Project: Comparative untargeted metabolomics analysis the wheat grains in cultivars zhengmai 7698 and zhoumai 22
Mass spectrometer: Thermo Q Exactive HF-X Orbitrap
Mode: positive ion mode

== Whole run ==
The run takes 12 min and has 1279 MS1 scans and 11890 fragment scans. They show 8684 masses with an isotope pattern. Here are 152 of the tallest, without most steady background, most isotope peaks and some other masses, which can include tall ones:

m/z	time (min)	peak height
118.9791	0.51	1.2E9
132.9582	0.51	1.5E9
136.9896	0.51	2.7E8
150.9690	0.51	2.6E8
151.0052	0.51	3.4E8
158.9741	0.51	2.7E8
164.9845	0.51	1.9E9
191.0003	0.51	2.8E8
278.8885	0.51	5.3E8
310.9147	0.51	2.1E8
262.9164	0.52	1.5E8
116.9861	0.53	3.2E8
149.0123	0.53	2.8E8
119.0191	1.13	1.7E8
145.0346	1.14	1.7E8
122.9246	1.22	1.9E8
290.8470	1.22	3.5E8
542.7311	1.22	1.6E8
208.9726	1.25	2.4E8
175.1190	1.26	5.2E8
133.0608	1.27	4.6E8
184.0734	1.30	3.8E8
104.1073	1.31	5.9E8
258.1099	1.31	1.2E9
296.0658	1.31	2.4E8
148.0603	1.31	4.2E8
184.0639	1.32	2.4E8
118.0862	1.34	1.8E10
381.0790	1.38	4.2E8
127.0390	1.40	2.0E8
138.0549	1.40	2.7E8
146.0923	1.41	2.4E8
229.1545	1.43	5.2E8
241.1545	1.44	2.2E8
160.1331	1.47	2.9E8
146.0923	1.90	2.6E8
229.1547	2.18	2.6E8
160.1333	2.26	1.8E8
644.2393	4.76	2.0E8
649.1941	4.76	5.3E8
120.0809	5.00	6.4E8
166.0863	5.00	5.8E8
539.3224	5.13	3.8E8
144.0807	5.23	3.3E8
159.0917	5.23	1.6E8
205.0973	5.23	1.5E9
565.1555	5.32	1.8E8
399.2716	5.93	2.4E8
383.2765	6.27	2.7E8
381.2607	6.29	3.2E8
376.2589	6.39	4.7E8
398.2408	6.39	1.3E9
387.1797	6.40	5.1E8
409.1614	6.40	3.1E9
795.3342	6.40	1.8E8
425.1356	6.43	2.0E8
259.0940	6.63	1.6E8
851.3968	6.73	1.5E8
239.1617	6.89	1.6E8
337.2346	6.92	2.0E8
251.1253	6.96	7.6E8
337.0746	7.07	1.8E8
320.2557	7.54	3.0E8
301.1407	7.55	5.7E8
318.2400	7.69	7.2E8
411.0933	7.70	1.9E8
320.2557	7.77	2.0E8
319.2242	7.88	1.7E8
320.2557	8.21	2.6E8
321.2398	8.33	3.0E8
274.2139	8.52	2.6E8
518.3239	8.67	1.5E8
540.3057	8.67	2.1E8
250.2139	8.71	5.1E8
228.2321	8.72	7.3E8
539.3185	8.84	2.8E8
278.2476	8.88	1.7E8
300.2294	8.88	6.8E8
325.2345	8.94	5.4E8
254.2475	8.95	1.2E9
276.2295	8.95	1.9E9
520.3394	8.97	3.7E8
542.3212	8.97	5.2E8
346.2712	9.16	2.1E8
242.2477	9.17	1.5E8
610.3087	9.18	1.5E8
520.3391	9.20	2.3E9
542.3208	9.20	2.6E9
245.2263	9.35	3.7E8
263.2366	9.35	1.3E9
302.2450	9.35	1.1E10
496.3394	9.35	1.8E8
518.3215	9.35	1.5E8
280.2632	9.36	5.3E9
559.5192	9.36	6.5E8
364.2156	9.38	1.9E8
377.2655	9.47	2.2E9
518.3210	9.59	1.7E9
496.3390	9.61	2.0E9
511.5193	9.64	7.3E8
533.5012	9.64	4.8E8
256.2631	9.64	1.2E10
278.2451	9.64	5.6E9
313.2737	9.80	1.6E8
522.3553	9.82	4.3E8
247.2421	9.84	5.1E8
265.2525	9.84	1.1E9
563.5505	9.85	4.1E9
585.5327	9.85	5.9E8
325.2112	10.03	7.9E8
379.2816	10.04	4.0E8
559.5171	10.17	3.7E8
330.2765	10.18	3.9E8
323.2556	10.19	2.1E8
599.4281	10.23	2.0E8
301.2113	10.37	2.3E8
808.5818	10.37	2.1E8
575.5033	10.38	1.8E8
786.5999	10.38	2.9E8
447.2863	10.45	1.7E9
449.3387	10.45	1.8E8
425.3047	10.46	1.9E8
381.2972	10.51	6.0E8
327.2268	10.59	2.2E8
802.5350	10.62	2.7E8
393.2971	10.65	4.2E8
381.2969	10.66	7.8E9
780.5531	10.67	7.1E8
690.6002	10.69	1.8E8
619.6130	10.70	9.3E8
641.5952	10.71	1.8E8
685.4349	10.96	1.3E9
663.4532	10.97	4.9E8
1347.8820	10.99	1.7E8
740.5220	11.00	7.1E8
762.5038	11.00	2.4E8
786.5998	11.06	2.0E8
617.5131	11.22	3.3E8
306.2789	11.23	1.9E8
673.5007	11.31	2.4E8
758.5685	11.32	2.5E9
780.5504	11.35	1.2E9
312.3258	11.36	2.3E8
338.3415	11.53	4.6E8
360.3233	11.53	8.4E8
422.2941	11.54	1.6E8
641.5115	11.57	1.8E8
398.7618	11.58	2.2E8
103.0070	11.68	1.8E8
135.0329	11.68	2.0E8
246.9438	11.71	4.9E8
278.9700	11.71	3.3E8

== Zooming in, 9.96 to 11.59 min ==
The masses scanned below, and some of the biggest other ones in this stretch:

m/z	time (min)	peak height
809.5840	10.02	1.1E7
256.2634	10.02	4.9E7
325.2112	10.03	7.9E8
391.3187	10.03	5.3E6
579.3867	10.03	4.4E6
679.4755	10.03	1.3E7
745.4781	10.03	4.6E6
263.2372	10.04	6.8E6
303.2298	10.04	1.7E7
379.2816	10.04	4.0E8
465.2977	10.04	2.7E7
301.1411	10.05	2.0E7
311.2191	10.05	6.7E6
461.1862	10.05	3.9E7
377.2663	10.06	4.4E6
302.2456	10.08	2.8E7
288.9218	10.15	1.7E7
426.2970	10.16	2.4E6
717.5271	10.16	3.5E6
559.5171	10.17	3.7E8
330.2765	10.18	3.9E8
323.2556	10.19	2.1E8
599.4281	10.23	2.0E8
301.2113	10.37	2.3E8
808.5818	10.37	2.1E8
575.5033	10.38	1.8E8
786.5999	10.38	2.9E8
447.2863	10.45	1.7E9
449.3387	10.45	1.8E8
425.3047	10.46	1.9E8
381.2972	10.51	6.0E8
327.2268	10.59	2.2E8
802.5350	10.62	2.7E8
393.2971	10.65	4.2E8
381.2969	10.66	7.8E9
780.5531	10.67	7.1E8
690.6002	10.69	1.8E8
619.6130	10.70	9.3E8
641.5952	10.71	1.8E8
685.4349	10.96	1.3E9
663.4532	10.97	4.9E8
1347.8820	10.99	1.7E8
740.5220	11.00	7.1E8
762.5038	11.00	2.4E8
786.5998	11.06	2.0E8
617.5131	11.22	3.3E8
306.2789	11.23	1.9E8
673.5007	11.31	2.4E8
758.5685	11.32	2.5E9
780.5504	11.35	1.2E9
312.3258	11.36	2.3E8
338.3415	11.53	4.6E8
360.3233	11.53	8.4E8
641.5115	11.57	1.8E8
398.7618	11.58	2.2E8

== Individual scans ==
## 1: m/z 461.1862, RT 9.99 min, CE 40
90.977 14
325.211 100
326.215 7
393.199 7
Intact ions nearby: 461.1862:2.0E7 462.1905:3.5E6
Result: Not annotated.

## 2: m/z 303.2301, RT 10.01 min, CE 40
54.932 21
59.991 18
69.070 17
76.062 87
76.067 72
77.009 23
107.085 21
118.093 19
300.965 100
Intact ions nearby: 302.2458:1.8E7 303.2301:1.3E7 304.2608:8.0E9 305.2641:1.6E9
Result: Low-mass fragments fit 107.085 C8H11+, 69.070 C5H9+.

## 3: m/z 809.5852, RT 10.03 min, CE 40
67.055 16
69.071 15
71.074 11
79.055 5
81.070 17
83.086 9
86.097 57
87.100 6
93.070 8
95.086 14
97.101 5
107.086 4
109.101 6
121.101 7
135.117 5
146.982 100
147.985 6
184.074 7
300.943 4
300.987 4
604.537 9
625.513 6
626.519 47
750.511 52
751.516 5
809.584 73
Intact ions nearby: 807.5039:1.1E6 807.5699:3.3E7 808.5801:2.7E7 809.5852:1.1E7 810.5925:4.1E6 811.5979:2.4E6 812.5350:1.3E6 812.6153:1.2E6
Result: A weak lead: PC 36:2, C44H84NO8P, [M+Na]+. The selected precursor is its M+1 isotope peak. Confidence 0.67.

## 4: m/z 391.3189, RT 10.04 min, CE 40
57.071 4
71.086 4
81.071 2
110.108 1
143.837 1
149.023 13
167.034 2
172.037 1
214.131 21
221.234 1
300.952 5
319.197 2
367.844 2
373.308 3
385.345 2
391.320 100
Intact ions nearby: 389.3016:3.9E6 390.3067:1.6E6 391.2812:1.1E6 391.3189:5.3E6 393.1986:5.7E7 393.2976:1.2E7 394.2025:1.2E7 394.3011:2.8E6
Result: Low-mass fragments fit 81.071 C6H9+, 71.086 C5H11+, 57.071 C4H9+.

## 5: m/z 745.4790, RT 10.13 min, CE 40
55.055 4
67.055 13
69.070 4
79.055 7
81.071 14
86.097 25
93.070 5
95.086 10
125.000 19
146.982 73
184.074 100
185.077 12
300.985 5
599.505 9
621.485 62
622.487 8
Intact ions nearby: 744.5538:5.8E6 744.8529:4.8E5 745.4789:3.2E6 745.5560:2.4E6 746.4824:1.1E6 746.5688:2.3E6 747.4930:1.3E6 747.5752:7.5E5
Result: Low-mass fragments fit 95.086 C7H11+, 93.070 C7H9+, 86.097 C5H12N+, 81.071 C6H9+, 79.055 C6H7+, 67.055 C5H7+.

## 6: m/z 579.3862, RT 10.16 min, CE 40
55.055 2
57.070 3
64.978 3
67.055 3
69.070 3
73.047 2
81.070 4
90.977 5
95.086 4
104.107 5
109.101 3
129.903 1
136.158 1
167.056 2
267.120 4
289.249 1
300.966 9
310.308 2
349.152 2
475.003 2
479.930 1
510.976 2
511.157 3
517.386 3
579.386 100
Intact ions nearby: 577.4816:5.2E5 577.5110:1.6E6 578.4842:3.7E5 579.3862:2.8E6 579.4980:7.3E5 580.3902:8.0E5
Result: Low-mass fragments fit 109.101 C8H13+, 104.107 C5H14NO+, 95.086 C7H11+, 81.070 C6H9+, 69.070 C5H9+, 67.055 C5H7+, 57.070 C4H9+, 55.055 C4H7+.

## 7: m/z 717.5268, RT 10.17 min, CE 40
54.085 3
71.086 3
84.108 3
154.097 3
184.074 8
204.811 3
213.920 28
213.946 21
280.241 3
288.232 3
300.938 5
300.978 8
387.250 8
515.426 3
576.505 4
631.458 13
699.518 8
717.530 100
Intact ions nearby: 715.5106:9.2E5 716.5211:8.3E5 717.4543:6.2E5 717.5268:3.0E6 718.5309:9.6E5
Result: Ion formula probably C39H75NO8P+. The selected precursor is its M+1 isotope peak.

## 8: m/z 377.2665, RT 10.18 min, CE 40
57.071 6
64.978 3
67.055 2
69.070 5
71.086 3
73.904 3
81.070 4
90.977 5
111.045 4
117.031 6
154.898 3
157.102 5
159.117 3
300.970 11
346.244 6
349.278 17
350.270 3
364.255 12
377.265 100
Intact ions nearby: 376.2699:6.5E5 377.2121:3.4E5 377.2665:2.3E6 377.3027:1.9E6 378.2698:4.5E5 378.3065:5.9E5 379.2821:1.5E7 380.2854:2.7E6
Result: Low-mass fragments fit 159.117 C12H15+, 157.102 C12H13+, 111.045 C6H7O2+, 81.070 C6H9+, 71.086 C5H11+, 69.070 C5H9+, 57.071 C4H9+.

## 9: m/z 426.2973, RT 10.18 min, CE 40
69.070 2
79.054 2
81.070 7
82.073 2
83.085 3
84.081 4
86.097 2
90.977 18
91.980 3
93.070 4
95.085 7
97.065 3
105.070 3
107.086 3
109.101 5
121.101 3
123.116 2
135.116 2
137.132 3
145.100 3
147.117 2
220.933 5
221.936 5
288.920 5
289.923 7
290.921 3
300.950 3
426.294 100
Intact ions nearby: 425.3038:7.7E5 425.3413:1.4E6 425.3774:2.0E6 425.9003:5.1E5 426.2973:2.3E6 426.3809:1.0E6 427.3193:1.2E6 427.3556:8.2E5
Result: Low-mass fragments fit 147.117 C11H15+, 137.132 C10H17+, 121.101 C9H13+, 109.101 C8H13+, 107.086 C8H11+, 105.070 C8H9+, 95.085 C7H11+, 93.070 C7H9+, 86.097 C5H12N+, 84.081 C5H10N+, 83.085 C6H11+, 81.070 C6H9+, 79.054 C6H7+, 69.070 C5H9+.

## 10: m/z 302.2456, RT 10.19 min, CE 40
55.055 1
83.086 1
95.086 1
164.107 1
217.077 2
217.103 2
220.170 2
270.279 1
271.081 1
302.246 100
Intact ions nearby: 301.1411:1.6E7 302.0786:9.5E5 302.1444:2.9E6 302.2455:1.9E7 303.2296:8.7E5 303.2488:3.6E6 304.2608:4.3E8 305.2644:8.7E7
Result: Ion formula C18H33NNaO+; adduct and structure open. Another ion of the same compound would help confirm this.

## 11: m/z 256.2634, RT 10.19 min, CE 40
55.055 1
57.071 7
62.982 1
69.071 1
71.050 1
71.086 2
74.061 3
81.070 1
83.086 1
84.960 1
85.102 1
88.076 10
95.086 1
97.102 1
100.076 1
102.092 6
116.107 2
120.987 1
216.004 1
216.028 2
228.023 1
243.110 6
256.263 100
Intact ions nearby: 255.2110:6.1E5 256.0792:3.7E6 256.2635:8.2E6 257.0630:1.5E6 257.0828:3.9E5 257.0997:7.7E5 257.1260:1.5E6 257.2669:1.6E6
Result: [M+H]+ of C16H33NO; probably Palmitamide, CCCCCCCCCCCCCCCC(N)=O or a near isomer. Confidence 0.85. Likely class: Fatty Acyls.
Annotated peaks:
  m/z 55.055 C4H7+
  m/z 57.071 C4H9+
  m/z 69.071 C5H9+
  m/z 71.050 C4H7O+
  m/z 71.086 C5H11+
  m/z 74.061 C3H8NO+
  m/z 81.070 C6H9+
  m/z 83.086 C6H11+
  m/z 85.102 C6H13+
  m/z 88.076 C4H10NO+
  m/z 95.086 C7H11+
  m/z 97.102 C7H13+
  m/z 100.076 C5H10NO+
  m/z 102.092 C5H12NO+
  m/z 116.107 C6H14NO+
  m/z 256.263 precursor

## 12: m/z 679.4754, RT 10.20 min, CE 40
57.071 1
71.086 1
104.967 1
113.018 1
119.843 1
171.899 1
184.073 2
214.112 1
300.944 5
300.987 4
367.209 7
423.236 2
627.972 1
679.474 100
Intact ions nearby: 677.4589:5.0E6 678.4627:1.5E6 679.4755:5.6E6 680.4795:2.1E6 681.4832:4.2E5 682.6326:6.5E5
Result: Ion formula probably C37H68NaO9+. Another ion of the same compound would help confirm this.

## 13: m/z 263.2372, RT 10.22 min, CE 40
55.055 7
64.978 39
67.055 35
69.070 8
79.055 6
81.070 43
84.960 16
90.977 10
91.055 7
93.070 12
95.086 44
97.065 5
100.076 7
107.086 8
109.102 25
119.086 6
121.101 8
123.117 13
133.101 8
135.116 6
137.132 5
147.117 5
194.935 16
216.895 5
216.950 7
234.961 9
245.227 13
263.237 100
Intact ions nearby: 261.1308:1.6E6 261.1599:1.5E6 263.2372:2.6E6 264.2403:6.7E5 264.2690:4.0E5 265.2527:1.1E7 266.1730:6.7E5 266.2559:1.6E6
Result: Ion formula C18H31O+; adduct and structure open. Confidence 1.00. Likely class: Fatty Acyls.
Annotated peaks:
  m/z 55.055 C4H7+
  m/z 67.055 C5H7+
  m/z 69.070 C5H9+
  m/z 79.055 C6H7+
  m/z 81.070 C6H9+
  m/z 91.055 C7H7+
  m/z 93.070 C7H9+
  m/z 95.086 C7H11+
  m/z 97.065 C6H9O+
  m/z 107.086 C8H11+
  m/z 109.102 C8H13+
  m/z 119.086 C9H11+
  m/z 121.101 C9H13+
  m/z 123.117 C9H15+
  m/z 133.101 C10H13+
  m/z 135.116 C10H15+
  m/z 137.132 C10H17+
  m/z 147.117 C11H15+
  m/z 245.227 C18H29+ (H2O lost)
  m/z 263.237 precursor

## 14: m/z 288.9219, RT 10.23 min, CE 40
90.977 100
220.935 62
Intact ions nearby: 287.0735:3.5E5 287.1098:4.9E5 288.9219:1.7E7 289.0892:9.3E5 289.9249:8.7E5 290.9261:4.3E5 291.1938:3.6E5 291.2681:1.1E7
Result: Reads as inorganic or metal-containing ion. A better scan would help confirm this. Confidence 0.78.

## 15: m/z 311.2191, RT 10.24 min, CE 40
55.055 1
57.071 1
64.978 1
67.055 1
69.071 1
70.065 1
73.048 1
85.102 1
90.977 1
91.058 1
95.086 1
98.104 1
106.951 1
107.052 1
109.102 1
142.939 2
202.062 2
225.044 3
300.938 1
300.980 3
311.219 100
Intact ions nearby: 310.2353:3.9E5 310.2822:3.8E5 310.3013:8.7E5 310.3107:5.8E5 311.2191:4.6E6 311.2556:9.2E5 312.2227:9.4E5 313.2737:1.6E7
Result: Low-mass fragments fit 109.102 C8H13+, 95.086 C7H11+, 85.102 C6H13+, 70.065 C4H8N+, 69.071 C5H9+, 67.055 C5H7+, 57.071 C4H9+, 55.055 C4H7+.

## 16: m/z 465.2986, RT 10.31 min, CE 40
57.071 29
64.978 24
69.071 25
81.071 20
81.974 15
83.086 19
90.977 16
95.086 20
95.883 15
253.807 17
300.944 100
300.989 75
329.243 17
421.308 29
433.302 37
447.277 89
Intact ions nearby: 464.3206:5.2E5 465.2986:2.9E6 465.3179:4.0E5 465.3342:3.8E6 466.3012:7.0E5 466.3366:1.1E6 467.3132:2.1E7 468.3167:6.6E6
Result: Low-mass fragments fit 95.086 C7H11+, 83.086 C6H11+, 81.071 C6H9+, 69.071 C5H9+, 57.071 C4H9+. The spectrum may be mixed.

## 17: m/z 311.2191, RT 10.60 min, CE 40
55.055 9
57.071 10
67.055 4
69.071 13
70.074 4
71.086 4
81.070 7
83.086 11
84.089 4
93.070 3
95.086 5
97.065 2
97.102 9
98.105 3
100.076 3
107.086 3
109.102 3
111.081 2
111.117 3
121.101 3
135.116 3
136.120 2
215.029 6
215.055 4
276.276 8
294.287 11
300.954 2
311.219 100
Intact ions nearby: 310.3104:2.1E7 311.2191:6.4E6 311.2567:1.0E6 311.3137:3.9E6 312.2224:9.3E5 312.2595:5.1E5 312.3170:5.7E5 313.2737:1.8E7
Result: Ion formula probably C16H32NaO4+. Confidence 0.76.
Annotated peaks:
  m/z 55.055 C4H7+
  m/z 57.071 C4H9+
  m/z 67.055 C5H7+
  m/z 69.071 C5H9+
  m/z 71.086 C5H11+
  m/z 81.070 C6H9+
  m/z 83.086 C6H11+
  m/z 93.070 C7H9+
  m/z 95.086 C7H11+
  m/z 97.065 C6H9O+
  m/z 97.102 C7H13+
  m/z 107.086 C8H11+
  m/z 109.102 C8H13+
  m/z 111.081 C7H11O+
  m/z 111.117 C8H15+
  m/z 121.101 C9H13+
  m/z 135.116 C10H15+
  m/z 311.219 precursor

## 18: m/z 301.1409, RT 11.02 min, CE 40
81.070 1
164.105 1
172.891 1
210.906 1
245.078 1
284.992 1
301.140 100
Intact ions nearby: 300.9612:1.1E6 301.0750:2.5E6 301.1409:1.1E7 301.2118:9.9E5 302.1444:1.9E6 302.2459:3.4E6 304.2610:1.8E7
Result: Ion formula probably C16H22NaO4+. Confidence 0.76.
Annotated peaks:
  m/z 81.070 C6H9+
  m/z 245.078 C12H14NaO4+ (C4H8 lost)
  m/z 301.140 precursor

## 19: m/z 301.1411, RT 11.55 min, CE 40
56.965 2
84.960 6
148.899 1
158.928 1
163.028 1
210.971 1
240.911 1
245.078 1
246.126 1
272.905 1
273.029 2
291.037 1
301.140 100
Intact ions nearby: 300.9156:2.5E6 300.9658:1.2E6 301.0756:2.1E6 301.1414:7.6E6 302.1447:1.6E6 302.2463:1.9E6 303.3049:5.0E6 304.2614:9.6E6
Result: Ion formula probably C16H22NaO4+. A better scan would help confirm this.

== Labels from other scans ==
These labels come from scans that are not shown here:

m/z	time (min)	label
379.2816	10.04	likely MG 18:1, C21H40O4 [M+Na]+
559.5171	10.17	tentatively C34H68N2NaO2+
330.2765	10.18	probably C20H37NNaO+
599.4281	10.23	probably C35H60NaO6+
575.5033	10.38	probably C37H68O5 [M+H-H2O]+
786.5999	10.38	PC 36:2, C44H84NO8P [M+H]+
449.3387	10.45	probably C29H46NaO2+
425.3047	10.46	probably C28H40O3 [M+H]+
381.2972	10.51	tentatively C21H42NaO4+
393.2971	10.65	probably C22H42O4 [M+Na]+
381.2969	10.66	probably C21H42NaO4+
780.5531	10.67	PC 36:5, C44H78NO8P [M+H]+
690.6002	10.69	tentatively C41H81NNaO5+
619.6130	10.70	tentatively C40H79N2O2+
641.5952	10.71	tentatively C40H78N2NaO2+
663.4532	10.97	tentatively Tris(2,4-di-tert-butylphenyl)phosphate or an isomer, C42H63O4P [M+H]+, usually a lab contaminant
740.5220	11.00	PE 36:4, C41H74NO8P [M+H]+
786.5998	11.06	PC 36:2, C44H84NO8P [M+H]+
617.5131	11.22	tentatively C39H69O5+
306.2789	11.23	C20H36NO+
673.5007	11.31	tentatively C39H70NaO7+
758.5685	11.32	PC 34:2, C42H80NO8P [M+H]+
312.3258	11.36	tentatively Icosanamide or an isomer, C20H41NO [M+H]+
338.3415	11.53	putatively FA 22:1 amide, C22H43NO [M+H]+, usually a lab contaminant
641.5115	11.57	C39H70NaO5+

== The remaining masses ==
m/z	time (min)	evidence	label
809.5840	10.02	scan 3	perhaps an isotope peak of C44H84NNaO8P+
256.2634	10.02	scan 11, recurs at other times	likely Palmitamide or an isomer, C16H33NO [M+H]+, usually a lab contaminant (perhaps background, or a peak's tail)
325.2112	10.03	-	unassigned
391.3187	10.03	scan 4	unassigned
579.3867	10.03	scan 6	unassigned
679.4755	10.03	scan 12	tentatively C37H68NaO9+
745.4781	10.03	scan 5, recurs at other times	unassigned (perhaps background, or a peak's tail)
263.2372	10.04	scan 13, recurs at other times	C18H31O+ (perhaps background, or a peak's tail)
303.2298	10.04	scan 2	unassigned
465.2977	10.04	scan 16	unassigned
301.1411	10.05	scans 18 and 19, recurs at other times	tentatively C16H22NaO4+ (perhaps background, or a peak's tail)
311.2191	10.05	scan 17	tentatively C16H32NaO4+
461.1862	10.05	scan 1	unassigned
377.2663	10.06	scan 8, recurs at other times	unassigned (perhaps background, or a peak's tail)
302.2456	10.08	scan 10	probably C18H33NNaO+
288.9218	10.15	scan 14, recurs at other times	probably an inorganic or metal-containing ion (perhaps background, or a peak's tail)
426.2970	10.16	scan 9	unassigned
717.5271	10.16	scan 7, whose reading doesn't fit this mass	unassigned
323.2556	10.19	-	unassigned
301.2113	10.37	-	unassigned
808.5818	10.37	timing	probably [M+Na]+ of the molecule that gives 786.5999 (PC 36:2)
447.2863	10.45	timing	probably [M+Na]+ of the molecule that gives 425.3047 (C28H40O3)
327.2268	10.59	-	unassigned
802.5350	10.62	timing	probably [M+Na]+ of the molecule that gives 780.5531 (PC 36:5)
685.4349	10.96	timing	probably [M+Na]+ of the molecule that gives 663.4532 (tentatively Tris(2,4-di-tert-butylphenyl)phosphate or an isomer), usually a lab contaminant
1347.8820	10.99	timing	probably [2M+Na]+ of the molecule that gives 663.4532 (tentatively Tris(2,4-di-tert-butylphenyl)phosphate or an isomer), usually a lab contaminant
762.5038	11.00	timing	probably [M+Na]+ of the molecule that gives 740.5220 (PE 36:4)
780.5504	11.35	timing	probably [M+Na]+ of the molecule that gives 758.5685 (PC 34:2)
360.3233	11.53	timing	probably [M+Na]+ of the molecule that gives 338.3415 (putatively FA 22:1 amide), usually a lab contaminant
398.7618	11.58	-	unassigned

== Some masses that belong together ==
- At 10.38 min, 2 masses probably come from one molecule, PC 36:2 (C44H84NO8P): 786.5999 [M+H]+ and 808.5818 [M+Na]+.
- At 10.46 min, 2 masses probably come from one molecule, C28H40O3: 425.3047 [M+H]+ and 447.2863 [M+Na]+.
- At 10.67 min, 2 masses probably come from one molecule, PC 36:5 (C44H78NO8P): 780.5531 [M+H]+ and 802.5350 [M+Na]+.
- At 10.97 min, 3 masses probably come from one molecule, tentatively Tris(2,4-di-tert-butylphenyl)phosphate or an isomer (C42H63O4P), usually a lab contaminant: 663.4532 [M+H]+, 685.4349 [M+Na]+ and 1347.8820 [2M+Na]+.
- At 11.00 min, 2 masses probably come from one molecule, PE 36:4 (C41H74NO8P): 740.5220 [M+H]+ and 762.5038 [M+Na]+.
- At 11.32 min, 2 masses probably come from one molecule, PC 34:2 (C42H80NO8P): 758.5685 [M+H]+ and 780.5504 [M+Na]+.
- At 11.53 min, 2 masses probably come from one molecule, putatively FA 22:1 amide (C22H43NO), usually a lab contaminant: 338.3415 [M+H]+ and 360.3233 [M+Na]+.